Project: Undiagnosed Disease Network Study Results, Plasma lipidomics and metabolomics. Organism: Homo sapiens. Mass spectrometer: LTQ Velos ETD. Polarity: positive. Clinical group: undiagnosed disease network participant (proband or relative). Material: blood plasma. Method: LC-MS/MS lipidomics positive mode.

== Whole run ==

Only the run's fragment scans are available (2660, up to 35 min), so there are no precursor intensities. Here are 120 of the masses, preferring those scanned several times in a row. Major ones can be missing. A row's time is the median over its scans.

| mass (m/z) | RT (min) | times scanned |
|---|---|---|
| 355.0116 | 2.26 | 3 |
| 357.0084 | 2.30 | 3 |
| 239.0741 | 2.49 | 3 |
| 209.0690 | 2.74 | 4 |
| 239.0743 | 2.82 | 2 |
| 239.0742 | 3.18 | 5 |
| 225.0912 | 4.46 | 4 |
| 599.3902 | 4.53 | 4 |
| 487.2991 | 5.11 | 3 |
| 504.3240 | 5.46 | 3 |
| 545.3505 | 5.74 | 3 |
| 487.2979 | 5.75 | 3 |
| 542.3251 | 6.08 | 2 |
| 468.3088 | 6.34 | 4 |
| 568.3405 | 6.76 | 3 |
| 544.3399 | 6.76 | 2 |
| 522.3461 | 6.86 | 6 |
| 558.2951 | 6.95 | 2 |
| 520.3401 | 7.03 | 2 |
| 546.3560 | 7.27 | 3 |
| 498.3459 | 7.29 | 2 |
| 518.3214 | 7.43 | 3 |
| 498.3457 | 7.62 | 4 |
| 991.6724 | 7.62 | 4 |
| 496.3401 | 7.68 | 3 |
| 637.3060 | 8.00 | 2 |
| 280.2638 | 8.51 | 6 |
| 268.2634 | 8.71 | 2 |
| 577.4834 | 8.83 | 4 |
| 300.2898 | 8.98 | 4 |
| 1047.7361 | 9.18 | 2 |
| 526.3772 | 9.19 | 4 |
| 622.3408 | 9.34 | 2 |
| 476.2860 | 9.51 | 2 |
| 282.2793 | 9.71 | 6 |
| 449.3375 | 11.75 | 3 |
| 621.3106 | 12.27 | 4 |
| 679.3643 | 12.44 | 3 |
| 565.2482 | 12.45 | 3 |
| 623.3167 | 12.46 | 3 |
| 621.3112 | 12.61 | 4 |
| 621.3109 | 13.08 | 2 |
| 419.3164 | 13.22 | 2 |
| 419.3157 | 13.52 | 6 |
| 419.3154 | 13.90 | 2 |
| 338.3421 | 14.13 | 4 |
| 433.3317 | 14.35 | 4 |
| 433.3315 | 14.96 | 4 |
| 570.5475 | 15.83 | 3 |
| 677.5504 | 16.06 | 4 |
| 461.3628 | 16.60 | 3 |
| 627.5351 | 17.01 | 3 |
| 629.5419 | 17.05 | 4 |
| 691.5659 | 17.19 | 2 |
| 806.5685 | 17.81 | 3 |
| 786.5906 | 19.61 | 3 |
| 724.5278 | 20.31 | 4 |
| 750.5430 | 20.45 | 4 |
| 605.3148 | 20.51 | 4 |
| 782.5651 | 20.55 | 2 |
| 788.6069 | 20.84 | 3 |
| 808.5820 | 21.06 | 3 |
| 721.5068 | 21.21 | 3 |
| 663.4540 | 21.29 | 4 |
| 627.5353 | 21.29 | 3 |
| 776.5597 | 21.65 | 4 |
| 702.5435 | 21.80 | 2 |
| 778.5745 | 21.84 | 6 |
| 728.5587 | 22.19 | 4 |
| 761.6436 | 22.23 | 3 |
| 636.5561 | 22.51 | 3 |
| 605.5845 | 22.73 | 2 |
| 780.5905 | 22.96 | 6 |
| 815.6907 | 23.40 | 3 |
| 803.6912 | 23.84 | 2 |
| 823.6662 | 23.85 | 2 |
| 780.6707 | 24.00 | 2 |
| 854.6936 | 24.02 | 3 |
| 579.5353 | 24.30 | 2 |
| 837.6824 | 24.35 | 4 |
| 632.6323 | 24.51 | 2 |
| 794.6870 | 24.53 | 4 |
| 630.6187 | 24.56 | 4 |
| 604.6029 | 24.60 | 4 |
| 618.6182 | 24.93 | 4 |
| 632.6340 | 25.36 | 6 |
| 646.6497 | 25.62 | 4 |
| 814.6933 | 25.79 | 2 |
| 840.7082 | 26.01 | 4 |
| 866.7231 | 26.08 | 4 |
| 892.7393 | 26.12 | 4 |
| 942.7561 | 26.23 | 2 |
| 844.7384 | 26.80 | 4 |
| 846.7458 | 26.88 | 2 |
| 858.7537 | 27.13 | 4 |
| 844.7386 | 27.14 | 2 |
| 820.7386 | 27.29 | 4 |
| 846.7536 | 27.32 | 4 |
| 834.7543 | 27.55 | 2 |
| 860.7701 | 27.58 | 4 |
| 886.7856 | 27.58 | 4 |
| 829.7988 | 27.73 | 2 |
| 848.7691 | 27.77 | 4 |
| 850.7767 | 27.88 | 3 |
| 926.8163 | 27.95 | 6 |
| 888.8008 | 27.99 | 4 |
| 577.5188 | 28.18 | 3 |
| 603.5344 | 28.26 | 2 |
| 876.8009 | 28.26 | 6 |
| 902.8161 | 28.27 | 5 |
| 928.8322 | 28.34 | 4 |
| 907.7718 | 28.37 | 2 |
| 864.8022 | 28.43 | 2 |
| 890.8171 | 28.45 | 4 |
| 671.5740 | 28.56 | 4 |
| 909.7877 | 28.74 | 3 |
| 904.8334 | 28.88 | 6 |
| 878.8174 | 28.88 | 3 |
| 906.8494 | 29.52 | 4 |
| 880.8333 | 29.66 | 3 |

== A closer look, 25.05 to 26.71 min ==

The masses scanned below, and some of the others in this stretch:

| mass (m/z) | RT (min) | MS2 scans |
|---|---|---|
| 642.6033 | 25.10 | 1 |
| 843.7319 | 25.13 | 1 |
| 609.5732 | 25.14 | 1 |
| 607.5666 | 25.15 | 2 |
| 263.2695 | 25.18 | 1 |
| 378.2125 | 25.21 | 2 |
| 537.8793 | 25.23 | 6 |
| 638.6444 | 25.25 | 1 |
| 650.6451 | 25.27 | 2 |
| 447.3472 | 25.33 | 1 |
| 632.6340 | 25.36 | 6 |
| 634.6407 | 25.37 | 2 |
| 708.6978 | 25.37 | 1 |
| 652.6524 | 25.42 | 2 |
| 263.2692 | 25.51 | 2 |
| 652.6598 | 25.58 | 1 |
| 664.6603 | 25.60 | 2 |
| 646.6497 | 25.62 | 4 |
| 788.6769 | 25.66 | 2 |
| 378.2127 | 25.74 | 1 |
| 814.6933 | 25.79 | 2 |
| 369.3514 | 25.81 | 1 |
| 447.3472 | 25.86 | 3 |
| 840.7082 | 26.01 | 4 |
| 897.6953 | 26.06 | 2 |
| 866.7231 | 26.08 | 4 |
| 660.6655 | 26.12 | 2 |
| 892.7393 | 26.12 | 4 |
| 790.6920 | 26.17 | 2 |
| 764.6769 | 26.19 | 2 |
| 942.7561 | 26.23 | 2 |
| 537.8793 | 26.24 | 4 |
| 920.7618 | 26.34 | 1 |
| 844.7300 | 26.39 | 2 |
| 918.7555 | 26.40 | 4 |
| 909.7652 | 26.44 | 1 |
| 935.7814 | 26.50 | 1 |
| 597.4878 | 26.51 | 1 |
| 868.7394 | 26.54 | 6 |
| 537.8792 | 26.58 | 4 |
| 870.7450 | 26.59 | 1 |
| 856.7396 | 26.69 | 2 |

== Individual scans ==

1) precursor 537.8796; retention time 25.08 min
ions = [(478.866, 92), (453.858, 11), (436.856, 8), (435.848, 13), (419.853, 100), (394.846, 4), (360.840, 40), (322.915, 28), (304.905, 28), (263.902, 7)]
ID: Reads as inorganic or metal-containing ion. Confidence 0.80.

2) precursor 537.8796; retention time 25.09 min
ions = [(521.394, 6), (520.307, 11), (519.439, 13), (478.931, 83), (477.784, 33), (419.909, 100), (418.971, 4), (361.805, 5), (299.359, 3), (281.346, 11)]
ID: Reads as inorganic or metal-containing ion. Confidence 0.80.

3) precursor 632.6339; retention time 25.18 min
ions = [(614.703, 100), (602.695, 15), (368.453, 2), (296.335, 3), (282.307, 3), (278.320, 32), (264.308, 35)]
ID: Ion formula probably C42H82NO2+. A better scan would help confirm this. Some main peaks are unassigned, so the spectrum may be mixed.

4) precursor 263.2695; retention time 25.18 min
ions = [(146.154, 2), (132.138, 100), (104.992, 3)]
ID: Ion formula probably C14H35N2O2+. Confidence 0.74.

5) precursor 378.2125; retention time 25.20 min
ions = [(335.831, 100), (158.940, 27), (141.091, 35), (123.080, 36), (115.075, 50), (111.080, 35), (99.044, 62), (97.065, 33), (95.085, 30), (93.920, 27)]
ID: Ion formula probably C17H32NO8+. A better scan would help confirm this. Confidence 0.69.

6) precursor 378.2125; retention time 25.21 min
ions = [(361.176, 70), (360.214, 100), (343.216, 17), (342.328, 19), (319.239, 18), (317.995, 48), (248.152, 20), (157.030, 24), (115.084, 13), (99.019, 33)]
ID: Ion formula probably C17H32NO8+. A better scan would help confirm this.

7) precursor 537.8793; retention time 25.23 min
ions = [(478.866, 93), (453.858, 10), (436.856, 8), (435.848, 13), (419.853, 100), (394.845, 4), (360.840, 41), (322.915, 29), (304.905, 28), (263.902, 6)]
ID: Reads as inorganic or metal-containing ion. Confidence 0.80.

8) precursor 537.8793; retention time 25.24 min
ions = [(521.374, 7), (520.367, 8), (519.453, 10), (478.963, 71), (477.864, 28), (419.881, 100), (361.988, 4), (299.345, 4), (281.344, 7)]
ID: Reads as inorganic or metal-containing ion. Confidence 0.65.

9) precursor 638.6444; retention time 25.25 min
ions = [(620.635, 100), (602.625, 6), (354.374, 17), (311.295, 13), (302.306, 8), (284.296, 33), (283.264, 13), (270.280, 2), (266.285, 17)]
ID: Likely the lipid Cer 41:0;O2 (C41H83NO3, [M+H]+). Confidence 0.82.

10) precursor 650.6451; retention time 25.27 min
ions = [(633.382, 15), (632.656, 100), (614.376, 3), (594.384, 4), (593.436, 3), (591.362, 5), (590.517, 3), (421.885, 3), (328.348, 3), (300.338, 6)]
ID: Ion formula C42H84NO3+; adduct and structure open. A better scan would help confirm this.

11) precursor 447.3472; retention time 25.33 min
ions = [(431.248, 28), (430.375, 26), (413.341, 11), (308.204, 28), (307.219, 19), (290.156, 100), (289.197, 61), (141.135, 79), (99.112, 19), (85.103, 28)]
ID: Ion formula probably C28H47O4+. A better scan would help confirm this. Some main peaks are unassigned, so the spectrum may be mixed.

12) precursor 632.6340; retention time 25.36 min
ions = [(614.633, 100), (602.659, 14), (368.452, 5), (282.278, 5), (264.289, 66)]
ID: Reads as inorganic or metal-containing ion. Confidence 0.80.

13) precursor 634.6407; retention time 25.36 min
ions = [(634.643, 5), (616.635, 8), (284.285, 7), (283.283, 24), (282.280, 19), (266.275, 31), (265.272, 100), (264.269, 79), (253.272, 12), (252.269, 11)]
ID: Ion formula probably C42H82NO2+. The selected precursor is its M+2 isotope peak.

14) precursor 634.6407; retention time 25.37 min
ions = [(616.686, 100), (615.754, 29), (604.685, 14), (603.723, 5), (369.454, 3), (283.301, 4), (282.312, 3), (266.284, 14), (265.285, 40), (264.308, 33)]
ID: Ion formula probably C42H82NO2+. The selected precursor is its M+2 isotope peak.

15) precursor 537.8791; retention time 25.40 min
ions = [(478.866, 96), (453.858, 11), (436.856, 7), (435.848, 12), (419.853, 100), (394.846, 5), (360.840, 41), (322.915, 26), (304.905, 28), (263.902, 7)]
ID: Reads as inorganic or metal-containing ion. Confidence 0.80.

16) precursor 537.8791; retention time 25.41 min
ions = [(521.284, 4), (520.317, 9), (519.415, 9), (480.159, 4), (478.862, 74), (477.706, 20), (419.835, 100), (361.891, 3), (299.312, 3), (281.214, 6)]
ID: Reads as inorganic or metal-containing ion. A better scan would help confirm this. Confidence 0.78.

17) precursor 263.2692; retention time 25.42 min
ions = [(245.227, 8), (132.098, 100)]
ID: Ion formula probably C14H35N2O2+. A better scan would help confirm this. Some main peaks are unassigned, so the spectrum may be mixed.

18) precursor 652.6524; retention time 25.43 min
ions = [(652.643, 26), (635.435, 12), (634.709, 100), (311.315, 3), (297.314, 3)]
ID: Ion formula probably C42H84NO3+. The selected precursor is its M+2 isotope peak.

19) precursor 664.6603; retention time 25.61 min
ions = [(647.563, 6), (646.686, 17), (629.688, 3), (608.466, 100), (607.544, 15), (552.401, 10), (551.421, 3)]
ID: Ion formula probably C43H86NO3+. Some main peaks are unassigned, so the spectrum may be mixed.

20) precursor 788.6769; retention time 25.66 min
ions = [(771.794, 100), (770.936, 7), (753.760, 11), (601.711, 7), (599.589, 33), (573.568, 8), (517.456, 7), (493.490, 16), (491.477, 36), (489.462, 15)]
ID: Ion formula C49H90NO6+; adduct and structure open. A better scan would help confirm this. Some main peaks are unassigned, so the spectrum may be mixed.

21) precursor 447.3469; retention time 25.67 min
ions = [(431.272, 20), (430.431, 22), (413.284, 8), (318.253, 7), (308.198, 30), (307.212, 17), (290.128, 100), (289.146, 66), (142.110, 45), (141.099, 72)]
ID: Ion formula probably C28H47O4+. A better scan would help confirm this. Some main peaks are unassigned, so the spectrum may be mixed.

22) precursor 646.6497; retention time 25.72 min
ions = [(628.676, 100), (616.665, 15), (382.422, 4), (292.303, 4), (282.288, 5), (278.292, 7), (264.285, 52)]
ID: Ion formula probably C43H84NO2+. A better scan would help confirm this. Some main peaks are unassigned, so the spectrum may be mixed.

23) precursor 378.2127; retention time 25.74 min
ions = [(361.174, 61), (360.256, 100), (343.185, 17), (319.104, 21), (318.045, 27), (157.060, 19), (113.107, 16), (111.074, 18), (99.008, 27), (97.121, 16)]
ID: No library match. Formula: undetermined. Small ions: 113.107 C6H13N2+, 99.008 C4H3O3+.

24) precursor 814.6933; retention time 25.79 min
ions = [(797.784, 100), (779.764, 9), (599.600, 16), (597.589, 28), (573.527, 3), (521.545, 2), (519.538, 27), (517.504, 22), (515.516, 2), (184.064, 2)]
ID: Ion formula C51H92NO6+; adduct and structure open. A better scan would help confirm this. Some main peaks are unassigned, so the spectrum may be mixed.

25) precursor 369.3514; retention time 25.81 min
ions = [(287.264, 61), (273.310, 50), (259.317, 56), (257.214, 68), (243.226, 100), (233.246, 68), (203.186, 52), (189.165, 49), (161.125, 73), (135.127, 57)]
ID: Ion formula probably C27H45+. A better scan would help confirm this. Some main peaks are unassigned, so the spectrum may be mixed.

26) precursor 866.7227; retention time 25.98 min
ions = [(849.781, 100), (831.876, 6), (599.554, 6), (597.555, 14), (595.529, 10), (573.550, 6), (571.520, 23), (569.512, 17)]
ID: Ion formula probably C55H96NO6+. Some main peaks are unassigned, so the spectrum may be mixed.

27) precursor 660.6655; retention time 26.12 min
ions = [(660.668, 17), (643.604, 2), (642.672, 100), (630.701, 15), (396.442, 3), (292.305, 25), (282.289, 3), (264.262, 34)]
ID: Ion formula probably C44H86NO2+. Some main peaks are unassigned, so the spectrum may be mixed.

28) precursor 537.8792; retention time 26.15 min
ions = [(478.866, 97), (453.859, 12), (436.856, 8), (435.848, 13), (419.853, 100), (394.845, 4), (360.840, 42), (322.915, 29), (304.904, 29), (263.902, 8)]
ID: Reads as inorganic or metal-containing ion. Confidence 0.80.

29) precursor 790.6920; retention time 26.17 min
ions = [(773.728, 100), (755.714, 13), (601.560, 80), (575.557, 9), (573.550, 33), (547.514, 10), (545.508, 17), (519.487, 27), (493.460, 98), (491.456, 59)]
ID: Ion formula probably C49H92NO6+. A better scan would help confirm this.

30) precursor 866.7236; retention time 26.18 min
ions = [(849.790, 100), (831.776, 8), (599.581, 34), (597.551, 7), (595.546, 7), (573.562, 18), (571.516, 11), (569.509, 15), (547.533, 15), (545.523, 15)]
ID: Ion formula probably C55H96NO6+. Some main peaks are unassigned, so the spectrum may be mixed.

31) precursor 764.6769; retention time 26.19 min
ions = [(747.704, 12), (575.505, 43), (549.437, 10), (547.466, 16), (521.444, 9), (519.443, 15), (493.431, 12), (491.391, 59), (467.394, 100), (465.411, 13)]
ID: Ion formula C47H90NO6+; adduct and structure open.

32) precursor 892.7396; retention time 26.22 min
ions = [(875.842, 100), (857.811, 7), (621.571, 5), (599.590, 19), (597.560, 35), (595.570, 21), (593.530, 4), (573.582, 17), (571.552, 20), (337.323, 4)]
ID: Ion formula probably C57H98NO6+.

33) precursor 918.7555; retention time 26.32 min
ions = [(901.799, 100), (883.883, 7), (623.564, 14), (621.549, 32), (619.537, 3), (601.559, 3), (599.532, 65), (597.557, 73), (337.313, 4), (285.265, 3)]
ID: Ion formula probably C59H100NO6+. A better scan would help confirm this.

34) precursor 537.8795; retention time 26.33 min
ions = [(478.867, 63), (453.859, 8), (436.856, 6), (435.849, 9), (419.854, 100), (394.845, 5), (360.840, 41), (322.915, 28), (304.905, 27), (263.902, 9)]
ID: Reads as inorganic or metal-containing ion. Confidence 0.80.

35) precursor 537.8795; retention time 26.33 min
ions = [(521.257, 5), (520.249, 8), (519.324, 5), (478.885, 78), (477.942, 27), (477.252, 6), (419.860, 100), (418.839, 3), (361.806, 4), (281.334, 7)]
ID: Reads as inorganic or metal-containing ion. A better scan would help confirm this. Confidence 0.78.

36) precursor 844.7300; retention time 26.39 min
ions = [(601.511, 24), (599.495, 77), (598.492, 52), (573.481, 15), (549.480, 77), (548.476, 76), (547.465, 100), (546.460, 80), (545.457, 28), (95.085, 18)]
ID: Ion formula C53H96NO6+; adduct and structure open. The selected precursor is its M+2 isotope peak.

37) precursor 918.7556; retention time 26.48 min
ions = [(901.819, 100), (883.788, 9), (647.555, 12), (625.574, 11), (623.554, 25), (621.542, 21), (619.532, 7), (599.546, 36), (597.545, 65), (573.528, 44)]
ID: Ion formula probably C59H100NO6+.

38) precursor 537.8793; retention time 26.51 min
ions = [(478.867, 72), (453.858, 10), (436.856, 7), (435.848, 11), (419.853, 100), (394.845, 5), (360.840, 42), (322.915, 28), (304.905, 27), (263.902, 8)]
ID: Reads as inorganic or metal-containing ion. Confidence 0.80.

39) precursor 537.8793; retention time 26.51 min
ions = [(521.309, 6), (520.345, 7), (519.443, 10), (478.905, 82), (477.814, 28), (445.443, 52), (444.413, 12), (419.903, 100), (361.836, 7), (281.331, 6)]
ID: Reads as inorganic or metal-containing ion. Confidence 0.80.

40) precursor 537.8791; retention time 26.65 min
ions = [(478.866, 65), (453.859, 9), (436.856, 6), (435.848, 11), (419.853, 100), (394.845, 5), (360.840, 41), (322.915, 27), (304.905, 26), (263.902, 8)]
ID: Reads as inorganic or metal-containing ion. Confidence 0.80.

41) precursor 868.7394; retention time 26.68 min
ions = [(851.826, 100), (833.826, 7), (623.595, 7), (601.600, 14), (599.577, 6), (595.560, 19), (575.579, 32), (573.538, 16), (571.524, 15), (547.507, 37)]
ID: Ion formula probably C55H98NO6+.

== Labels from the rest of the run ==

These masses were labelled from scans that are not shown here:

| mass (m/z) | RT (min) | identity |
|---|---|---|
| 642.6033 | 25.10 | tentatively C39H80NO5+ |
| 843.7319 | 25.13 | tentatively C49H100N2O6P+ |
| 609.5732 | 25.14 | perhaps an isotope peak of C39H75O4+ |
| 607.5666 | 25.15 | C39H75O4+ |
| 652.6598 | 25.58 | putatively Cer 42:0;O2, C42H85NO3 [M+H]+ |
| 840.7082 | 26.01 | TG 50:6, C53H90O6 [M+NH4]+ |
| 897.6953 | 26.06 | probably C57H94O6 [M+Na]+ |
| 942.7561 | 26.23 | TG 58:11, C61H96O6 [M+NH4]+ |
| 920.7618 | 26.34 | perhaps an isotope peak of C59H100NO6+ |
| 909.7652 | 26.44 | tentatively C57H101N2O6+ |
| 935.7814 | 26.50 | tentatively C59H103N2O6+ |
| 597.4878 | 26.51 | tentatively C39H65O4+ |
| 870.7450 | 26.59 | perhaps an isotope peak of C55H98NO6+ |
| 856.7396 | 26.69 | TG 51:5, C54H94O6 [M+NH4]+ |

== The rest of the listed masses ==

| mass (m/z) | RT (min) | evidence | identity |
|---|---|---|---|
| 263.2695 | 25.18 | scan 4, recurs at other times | tentatively C14H35N2O2+ (perhaps background, or a peak's tail) |
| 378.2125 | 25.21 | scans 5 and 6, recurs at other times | tentatively C17H32NO8+ (perhaps background, or a peak's tail) |
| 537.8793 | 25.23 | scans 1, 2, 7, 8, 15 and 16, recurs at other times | probably an inorganic or metal-containing ion (perhaps background, or a peak's tail) |
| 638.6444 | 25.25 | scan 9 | likely Cer 41:0;O2, C41H83NO3 [M+H]+ |
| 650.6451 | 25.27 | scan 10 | probably C42H84NO3+ |
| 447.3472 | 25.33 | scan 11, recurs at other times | tentatively C28H47O4+ (the spectrum may be mixed) (perhaps background, or a peak's tail) |
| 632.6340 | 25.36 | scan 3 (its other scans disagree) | tentatively C42H82NO2+ (the spectrum may be mixed) |
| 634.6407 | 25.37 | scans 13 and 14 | perhaps an isotope peak of C42H82NO2+ |
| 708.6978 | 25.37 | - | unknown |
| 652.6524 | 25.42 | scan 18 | perhaps an isotope peak of C42H84NO3+ |
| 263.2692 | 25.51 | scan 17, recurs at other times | tentatively C14H35N2O2+ (the spectrum may be mixed) (perhaps background, or a peak's tail) |
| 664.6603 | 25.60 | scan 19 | tentatively C43H86NO3+ (the spectrum may be mixed) |
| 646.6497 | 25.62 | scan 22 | tentatively C43H84NO2+ (the spectrum may be mixed) |
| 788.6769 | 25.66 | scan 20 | probably C49H90NO6+ (the spectrum may be mixed) |
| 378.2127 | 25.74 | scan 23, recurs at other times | unknown (perhaps background, or a peak's tail) |
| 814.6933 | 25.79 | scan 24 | probably C51H92NO6+ (the spectrum may be mixed) |
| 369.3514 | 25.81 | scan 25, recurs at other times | tentatively C27H45+ (the spectrum may be mixed) (perhaps background, or a peak's tail) |
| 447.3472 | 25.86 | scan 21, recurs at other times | tentatively C28H47O4+ (the spectrum may be mixed) (perhaps background, or a peak's tail) |
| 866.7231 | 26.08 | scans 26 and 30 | tentatively C55H96NO6+ (the spectrum may be mixed) |
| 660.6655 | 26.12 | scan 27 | tentatively C44H86NO2+ (the spectrum may be mixed) |
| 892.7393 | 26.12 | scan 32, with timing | probably [M+NH4]+ of the molecule that gives 897.6953 (C57H94O6) |
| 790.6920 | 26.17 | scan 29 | tentatively C49H92NO6+ |
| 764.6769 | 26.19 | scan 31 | probably C47H90NO6+ |
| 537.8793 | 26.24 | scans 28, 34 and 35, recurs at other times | probably an inorganic or metal-containing ion (perhaps background, or a peak's tail) |
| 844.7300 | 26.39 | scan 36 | perhaps an isotope peak of C53H96NO6+ |
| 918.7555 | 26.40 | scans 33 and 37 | tentatively C59H100NO6+ |
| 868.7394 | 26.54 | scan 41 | tentatively C55H98NO6+ |
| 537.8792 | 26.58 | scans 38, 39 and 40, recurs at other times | probably an inorganic or metal-containing ion (perhaps background, or a peak's tail) |

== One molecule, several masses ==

- At 26.06 min, 2 masses probably come from one molecule, C57H94O6: 897.6953 [M+Na]+ and 892.7393 [M+NH4]+.